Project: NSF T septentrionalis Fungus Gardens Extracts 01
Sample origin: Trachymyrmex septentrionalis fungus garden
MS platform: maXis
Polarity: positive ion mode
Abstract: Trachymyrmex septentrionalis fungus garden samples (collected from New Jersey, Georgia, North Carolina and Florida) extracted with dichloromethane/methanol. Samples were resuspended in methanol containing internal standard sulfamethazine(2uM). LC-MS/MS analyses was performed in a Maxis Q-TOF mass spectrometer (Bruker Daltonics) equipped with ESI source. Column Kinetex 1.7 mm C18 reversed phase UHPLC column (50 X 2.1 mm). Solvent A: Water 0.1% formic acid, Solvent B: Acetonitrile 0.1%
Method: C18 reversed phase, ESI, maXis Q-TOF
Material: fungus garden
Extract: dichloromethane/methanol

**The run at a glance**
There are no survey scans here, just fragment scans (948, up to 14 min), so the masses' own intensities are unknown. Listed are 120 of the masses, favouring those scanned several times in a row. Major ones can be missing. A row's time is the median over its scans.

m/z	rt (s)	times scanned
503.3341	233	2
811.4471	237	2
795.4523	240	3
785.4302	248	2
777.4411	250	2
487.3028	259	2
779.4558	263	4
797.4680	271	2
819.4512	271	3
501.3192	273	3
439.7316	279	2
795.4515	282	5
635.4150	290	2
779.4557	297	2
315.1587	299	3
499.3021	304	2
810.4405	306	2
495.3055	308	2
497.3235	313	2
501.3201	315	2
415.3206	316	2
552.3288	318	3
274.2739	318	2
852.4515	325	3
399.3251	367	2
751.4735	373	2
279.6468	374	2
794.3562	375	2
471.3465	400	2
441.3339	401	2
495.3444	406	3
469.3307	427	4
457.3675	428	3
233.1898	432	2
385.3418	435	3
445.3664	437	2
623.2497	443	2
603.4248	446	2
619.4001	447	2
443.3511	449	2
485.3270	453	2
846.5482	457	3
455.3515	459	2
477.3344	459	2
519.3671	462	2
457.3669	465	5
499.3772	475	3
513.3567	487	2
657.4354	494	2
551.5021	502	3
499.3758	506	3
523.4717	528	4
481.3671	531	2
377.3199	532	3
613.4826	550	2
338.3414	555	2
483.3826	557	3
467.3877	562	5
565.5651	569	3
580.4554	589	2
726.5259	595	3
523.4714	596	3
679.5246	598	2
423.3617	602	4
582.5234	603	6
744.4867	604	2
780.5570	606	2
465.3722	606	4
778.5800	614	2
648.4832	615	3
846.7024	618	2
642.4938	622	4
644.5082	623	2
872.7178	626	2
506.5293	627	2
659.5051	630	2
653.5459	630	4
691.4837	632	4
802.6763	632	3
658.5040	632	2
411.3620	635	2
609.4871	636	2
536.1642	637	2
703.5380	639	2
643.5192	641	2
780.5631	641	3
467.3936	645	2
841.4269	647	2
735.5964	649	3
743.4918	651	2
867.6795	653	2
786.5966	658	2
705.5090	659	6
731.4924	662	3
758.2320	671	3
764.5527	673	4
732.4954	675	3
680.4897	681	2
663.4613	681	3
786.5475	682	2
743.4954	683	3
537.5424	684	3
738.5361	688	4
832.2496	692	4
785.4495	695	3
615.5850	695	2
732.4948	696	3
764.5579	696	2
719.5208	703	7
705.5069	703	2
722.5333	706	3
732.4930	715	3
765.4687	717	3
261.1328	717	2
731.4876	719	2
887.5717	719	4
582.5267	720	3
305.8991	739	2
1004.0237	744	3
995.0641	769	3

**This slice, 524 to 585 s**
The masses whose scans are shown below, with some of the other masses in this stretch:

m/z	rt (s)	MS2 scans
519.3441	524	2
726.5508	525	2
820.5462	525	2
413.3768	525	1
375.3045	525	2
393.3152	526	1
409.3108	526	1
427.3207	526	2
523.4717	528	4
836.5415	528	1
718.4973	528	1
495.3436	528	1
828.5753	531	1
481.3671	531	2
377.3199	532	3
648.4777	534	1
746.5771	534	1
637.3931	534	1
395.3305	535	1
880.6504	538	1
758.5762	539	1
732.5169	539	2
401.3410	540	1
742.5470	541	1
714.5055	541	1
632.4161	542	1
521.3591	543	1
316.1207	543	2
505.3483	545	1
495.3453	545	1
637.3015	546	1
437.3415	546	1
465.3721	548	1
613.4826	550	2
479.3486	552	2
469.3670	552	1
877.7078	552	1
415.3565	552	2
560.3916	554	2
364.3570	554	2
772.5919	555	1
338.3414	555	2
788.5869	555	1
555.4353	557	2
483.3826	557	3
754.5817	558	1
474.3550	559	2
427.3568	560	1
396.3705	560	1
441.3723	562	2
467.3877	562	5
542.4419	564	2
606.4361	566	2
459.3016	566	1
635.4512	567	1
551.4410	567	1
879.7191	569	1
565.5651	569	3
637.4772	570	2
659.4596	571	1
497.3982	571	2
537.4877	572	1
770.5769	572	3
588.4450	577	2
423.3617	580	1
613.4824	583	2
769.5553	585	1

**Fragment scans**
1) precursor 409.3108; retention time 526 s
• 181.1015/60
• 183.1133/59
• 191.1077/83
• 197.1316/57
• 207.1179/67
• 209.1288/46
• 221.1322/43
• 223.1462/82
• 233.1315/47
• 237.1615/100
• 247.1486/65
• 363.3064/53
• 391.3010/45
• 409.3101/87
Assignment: Tentative composition C28H41O2+. A better scan would help confirm this.

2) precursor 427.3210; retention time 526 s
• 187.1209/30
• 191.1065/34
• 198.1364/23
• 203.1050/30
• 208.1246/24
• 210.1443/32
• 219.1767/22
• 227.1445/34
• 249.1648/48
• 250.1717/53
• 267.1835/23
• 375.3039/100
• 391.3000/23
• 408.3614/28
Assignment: Tentative composition C28H43O3+. Much of the strong signal is not assigned to this ion.

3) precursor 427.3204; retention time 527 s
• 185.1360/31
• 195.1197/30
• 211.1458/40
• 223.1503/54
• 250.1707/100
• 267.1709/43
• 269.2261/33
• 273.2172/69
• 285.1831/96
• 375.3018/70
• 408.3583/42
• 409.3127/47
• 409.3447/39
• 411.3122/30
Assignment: The ion is C28H43O3+.

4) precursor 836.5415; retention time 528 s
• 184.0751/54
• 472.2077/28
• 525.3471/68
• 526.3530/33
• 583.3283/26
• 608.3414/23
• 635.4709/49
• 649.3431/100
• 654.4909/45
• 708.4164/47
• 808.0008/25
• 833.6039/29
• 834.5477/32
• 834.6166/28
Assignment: Tentative composition C46H79NO10P+. A better scan would help confirm this.

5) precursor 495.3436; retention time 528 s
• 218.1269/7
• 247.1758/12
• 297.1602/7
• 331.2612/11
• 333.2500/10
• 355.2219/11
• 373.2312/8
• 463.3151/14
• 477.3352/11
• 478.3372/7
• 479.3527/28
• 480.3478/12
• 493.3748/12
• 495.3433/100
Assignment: Tentative composition C30H48NaO4+.

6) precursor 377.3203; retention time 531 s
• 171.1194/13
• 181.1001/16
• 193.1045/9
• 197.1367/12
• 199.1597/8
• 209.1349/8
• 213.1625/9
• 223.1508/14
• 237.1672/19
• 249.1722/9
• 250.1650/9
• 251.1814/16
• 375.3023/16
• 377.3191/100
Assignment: Tentative composition C28H41+. A better scan would help confirm this.

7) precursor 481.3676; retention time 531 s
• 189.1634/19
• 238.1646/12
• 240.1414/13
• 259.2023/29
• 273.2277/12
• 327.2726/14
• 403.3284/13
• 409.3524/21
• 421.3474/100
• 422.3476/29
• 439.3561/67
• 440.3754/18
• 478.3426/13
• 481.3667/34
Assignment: Tentative composition C32H49O3+. This ion alone may not settle the call. Confidence 0.62.
Peaks: 189.1634 C14H21+; 421.3474 C30H45O+; 439.3561 C30H47O2+; 481.3667 C32H49O3+ (precursor)

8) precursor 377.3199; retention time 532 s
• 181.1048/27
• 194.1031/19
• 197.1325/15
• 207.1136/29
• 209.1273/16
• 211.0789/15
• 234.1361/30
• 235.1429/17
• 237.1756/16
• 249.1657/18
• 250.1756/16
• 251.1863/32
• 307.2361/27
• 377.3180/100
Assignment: Tentative composition C28H41+. A better scan would help confirm this. Much of the strong signal is not assigned to this ion.

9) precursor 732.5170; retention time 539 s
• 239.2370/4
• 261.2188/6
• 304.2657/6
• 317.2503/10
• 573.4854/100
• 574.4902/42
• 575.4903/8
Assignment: Tentative composition C39H75NO9P+. A better scan would help confirm this. Confidence 0.79.
Peaks: 239.2370 C16H31O+; 573.4854 C37H65O4+

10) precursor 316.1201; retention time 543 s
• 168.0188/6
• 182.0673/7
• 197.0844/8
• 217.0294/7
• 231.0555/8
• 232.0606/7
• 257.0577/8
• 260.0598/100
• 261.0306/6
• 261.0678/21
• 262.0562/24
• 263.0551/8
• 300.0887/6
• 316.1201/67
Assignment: The ion is C17H19ClN3O+. A better scan would help confirm this.

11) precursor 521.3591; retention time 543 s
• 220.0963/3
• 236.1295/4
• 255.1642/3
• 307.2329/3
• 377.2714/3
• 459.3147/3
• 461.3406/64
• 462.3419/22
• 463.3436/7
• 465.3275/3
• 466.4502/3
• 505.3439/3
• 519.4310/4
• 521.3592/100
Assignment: Tentative composition C32H50NaO4+. Confidence 0.66.
Ranked candidates for C32H50O4 [M+Na]+: CC(=O)OC1CCC2(C)C(CCC3(C)C2CC=C2C4CC(C)(C)CCC4(C)CCC23C)C1(C)C(=O)O: 0.23; not listed: 0.77

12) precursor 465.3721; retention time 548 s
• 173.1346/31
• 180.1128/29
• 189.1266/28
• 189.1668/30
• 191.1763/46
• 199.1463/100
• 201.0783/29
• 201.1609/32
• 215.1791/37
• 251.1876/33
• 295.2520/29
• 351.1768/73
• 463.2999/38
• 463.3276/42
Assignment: Tentative composition C32H49O2+. Much of the strong signal is not assigned to this ion.

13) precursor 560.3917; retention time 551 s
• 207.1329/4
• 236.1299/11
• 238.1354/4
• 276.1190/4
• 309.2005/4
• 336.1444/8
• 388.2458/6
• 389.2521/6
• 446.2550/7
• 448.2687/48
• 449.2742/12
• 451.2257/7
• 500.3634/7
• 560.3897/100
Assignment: Ion C31H55NNaO6+, likely [M+Na]+ of C31H55NO6; structure open. A better scan would help confirm this. Confidence 0.78.
Peaks: 388.2458 C21H35NNaO4+; 389.2521 C21H36NNaO4+•; 448.2687 C23H39NNaO6+; 560.3897 C31H55NNaO6+ (precursor)

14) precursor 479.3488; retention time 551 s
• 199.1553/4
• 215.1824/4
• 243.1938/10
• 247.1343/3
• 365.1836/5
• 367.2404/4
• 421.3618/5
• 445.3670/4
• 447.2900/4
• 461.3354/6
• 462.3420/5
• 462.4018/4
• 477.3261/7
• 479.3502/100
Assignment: The ion is C30H48NaO3+. This ion alone may not settle the call.

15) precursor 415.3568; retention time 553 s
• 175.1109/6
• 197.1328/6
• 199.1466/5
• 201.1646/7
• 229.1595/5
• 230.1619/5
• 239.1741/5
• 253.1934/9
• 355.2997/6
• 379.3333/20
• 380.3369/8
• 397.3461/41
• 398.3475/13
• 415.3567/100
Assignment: The ion is C28H47O2+. A better scan would help confirm this.

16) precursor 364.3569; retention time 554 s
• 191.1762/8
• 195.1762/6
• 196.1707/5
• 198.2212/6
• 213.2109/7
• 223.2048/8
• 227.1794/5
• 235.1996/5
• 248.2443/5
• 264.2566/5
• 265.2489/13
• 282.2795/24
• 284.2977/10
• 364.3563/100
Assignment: Tentative composition C24H46NO+.

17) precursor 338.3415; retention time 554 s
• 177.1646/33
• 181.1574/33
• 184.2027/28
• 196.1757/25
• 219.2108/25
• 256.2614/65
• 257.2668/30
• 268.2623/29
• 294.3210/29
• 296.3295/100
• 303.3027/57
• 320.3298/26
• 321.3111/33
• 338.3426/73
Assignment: The ion is C22H44NO+. A better scan would help confirm this.

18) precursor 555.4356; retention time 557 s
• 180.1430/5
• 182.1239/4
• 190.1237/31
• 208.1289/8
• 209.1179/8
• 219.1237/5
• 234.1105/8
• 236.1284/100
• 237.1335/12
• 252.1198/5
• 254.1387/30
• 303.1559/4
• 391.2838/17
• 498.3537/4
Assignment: Elutes with scan 13, and together they fit one molecule, C31H55NO6, as [M+Na]+ there and [M+NH4]+ here. The ion is then C31H59N2O6+.
Peaks: 209.1179 C12H17O3+; 236.1284 C13H18NO3+; 254.1387 C13H20NO4+

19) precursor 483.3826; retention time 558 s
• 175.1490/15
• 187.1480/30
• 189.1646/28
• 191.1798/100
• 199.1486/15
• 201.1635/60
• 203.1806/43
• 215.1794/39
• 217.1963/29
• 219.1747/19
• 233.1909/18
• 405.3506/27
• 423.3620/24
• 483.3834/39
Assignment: Ion C32H51O3+, likely [M+H]+ of C32H50O3; structure open. Confidence 0.85.
Peaks: 187.1480 C14H19+; 189.1646 C14H21+; 191.1798 C14H23+; 199.1486 C15H19+; 201.1635 C15H21+; 215.1794 C16H23+; 219.1747 C15H23O+; 233.1909 C16H25O+; 405.3506 C30H45+; 423.3620 C30H47O+; 483.3834 C32H51O3+ (precursor)

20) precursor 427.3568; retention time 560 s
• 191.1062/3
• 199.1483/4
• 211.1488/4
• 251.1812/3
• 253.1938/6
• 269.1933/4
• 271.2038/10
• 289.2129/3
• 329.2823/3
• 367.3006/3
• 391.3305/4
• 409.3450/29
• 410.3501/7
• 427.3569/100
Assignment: The ion is C29H47O2+. Confidence 0.98.
Peaks: 191.1062 C12H15O2+; 199.1483 C15H19+; 211.1488 C16H19+; 253.1938 C19H25+; 329.2823 C23H37O+; 367.3006 C26H39O+; 409.3450 C29H45O+; 427.3569 C29H47O2+ (precursor)

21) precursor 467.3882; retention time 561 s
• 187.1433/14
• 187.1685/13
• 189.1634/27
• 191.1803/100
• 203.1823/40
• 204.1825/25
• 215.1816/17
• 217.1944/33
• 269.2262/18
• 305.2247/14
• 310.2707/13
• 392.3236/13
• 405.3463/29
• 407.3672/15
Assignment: Tentative composition C32H51O2+.

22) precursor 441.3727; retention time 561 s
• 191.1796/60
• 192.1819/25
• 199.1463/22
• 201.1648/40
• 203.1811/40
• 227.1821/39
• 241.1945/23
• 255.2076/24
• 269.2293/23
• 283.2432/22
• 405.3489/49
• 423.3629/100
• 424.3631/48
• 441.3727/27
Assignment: The ion is C30H49O2+.

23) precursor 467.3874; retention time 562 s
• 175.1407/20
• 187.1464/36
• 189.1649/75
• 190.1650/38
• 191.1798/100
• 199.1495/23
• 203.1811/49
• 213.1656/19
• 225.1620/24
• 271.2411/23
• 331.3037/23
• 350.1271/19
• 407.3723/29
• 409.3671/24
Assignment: Tentative composition C32H51O2+. Much of the strong signal is not assigned to this ion.

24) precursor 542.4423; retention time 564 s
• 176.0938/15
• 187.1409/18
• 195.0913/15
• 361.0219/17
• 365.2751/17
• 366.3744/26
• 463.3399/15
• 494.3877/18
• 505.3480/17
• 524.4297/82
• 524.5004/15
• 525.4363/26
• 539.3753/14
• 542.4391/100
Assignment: Tentative composition C31H60NO6+. A better scan would help confirm this.

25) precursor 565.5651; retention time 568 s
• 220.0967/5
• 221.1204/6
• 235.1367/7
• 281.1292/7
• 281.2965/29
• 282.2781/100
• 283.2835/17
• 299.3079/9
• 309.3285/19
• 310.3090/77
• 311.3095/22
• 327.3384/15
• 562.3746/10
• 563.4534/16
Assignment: Tentative composition C36H73N2O2+. Confidence 0.57.
Peaks: 282.2781 C18H36NO+; 310.3090 C20H40NO+
Ranked candidates for C36H72N2O2 [M+H]+: N-[2-(hexadecanoylamino)ethyl]octadecanamide, CCCCCCCCCCCCCCCCCC(=O)NCCNC(=O)CCCCCCCCCCCCCCC: 0.29; N-[4-(hexadecanoylamino)butyl]hexadecanamide, CCCCCCCCCCCCCCCC(=O)NCCCCNC(=O)CCCCCCCCCCCCCCC: 0.05; not listed: 0.66

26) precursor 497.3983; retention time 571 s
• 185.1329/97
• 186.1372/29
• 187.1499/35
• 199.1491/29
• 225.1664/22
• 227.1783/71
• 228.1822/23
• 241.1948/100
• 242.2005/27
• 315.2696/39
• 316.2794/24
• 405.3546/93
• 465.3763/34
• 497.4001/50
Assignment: Tentative composition C33H53O3+.

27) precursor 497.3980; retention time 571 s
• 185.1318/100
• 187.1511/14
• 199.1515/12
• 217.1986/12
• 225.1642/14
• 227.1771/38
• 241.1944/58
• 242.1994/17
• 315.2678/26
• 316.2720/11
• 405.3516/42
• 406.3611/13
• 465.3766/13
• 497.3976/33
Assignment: The ion is C33H53O3+. Confidence 0.93.
Peaks: 185.1318 C14H17+; 225.1642 C17H21+; 241.1944 C18H25+; 315.2678 C22H35O+; 405.3516 C30H45+; 497.3976 C33H53O3+ (precursor)

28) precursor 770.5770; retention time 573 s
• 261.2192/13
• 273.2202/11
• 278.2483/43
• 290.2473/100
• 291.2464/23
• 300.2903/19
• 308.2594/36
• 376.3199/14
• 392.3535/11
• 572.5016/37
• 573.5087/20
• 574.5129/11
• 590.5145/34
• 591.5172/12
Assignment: Probably HexCer 37:3;O4, C43H79NO10, as [M+H]+. Confidence 0.86.
Peaks: 273.2202 C19H29O+; 278.2483 C18H32NO+; 290.2473 C19H32NO+; 300.2903 C18H38NO2+; 308.2594 C19H34NO2+; 376.3199 C24H42NO2+; 392.3535 C25H46NO2+; 572.5016 C37H66NO3+; 573.5087 C34H69O6+; 574.5129 C41H66O+•; 590.5145 C37H68NO4+

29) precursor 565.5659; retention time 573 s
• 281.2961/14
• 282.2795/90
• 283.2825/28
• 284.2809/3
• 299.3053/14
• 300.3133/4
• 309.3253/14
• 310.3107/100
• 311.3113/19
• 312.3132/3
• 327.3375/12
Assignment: [M+H]+ of C36H72N2O2; probably N-[2-(hexadecanoylamino)ethyl]octadecanamide, CCCCCCCCCCCCCCCCCC(=O)NCCNC(=O)CCCCCCCCCCCCCCC or a near isomer. Confidence 0.73.
Peaks: 281.2961 C18H37N2+; 282.2795 C18H36NO+; 299.3053 C18H39N2O+; 309.3253 C20H41N2+; 310.3107 C20H40NO+; 327.3375 C20H43N2O+

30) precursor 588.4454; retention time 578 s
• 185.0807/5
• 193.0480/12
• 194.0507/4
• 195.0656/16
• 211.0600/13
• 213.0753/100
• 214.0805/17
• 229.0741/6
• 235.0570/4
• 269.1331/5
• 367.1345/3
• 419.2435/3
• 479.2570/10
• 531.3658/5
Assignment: Tentative composition C32H62NO8+. This ion alone may not settle the call. Confidence 0.55.
Peaks: 185.0807 C9H13O4+; 195.0656 C10H11O4+; 211.0600 C10H11O5+; 213.0753 C10H13O5+

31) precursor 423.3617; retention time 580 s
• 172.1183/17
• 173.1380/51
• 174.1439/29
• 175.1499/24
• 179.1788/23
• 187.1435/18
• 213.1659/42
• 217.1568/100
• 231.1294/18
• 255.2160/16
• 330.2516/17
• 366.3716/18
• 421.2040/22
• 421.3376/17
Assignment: Tentative composition C30H47O+. A better scan would help confirm this. Much of the strong signal is not assigned to this ion.

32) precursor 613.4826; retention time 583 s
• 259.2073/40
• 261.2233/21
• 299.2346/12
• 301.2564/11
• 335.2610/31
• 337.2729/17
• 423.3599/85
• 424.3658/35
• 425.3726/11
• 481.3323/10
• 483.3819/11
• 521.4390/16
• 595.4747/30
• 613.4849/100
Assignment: Tentative composition C39H65O5+. A better scan would help confirm this.

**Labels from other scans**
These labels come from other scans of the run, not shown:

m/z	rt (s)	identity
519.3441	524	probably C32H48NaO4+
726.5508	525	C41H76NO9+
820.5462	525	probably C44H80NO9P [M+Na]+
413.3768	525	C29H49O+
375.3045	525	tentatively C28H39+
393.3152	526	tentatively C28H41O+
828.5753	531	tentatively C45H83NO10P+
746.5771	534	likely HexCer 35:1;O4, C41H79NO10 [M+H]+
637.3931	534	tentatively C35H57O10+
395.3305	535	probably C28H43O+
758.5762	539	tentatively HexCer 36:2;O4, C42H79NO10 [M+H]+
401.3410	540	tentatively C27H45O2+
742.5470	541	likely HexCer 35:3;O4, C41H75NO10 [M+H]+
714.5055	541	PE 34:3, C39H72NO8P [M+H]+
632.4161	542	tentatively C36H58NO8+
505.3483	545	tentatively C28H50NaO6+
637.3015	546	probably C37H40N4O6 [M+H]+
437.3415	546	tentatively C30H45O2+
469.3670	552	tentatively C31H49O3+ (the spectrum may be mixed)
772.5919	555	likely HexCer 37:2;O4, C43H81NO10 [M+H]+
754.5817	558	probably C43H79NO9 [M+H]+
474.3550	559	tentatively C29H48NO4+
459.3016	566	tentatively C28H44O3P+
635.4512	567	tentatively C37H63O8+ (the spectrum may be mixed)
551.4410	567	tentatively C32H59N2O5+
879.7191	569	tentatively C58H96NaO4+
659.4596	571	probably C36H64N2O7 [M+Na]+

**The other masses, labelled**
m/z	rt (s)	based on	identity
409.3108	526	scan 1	tentatively C28H41O2+
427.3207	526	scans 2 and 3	tentatively C28H43O3+ (the spectrum may be mixed)
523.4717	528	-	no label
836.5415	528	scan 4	tentatively C46H79NO10P+
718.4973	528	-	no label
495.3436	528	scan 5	tentatively C30H48NaO4+
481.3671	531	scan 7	tentatively C32H49O3+
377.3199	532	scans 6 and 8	tentatively C28H41+
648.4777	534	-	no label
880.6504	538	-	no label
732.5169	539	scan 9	tentatively C39H75NO9P+
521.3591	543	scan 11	tentatively C32H50NaO4+
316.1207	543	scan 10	probably C17H19ClN3O+
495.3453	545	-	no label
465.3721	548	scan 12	tentatively C32H49O2+ (the spectrum may be mixed)
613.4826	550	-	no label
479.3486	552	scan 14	probably C30H48NaO3+
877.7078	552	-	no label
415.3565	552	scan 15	probably C28H47O2+
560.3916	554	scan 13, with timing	probably [M+Na]+ of the molecule that gives 555.4353 (C31H55NO6)
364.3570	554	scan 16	tentatively C24H46NO+
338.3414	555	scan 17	probably C22H44NO+
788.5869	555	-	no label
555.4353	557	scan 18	probably C31H55NO6 [M+NH4]+
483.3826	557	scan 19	probably C32H50O3 [M+H]+
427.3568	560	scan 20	C29H47O2+
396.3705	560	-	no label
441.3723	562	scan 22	probably C30H49O2+
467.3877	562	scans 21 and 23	tentatively C32H51O2+
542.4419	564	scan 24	tentatively C31H60NO6+
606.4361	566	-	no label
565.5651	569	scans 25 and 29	likely N-[2-(hexadecanoylamino)ethyl]octadecanamide or an isomer, C36H72N2O2 [M+H]+, usually a lab contaminant
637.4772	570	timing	probably [M+H]+ of the molecule that gives 659.4596 (C36H64N2O7)
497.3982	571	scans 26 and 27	tentatively C33H53O3+
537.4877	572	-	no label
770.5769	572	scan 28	likely HexCer 37:3;O4, C43H79NO10 [M+H]+
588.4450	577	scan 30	tentatively C32H62NO8+
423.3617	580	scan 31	tentatively C30H47O+ (the spectrum may be mixed)
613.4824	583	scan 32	tentatively C39H65O5+
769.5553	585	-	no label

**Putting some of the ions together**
- At 557 s, 2 masses probably come from one molecule, C31H55NO6: 555.4353 [M+NH4]+ and 560.3916 [M+Na]+.
- At 571 s, 2 masses probably come from one molecule, C36H64N2O7: 659.4596 [M+Na]+ and 637.4772 [M+H]+.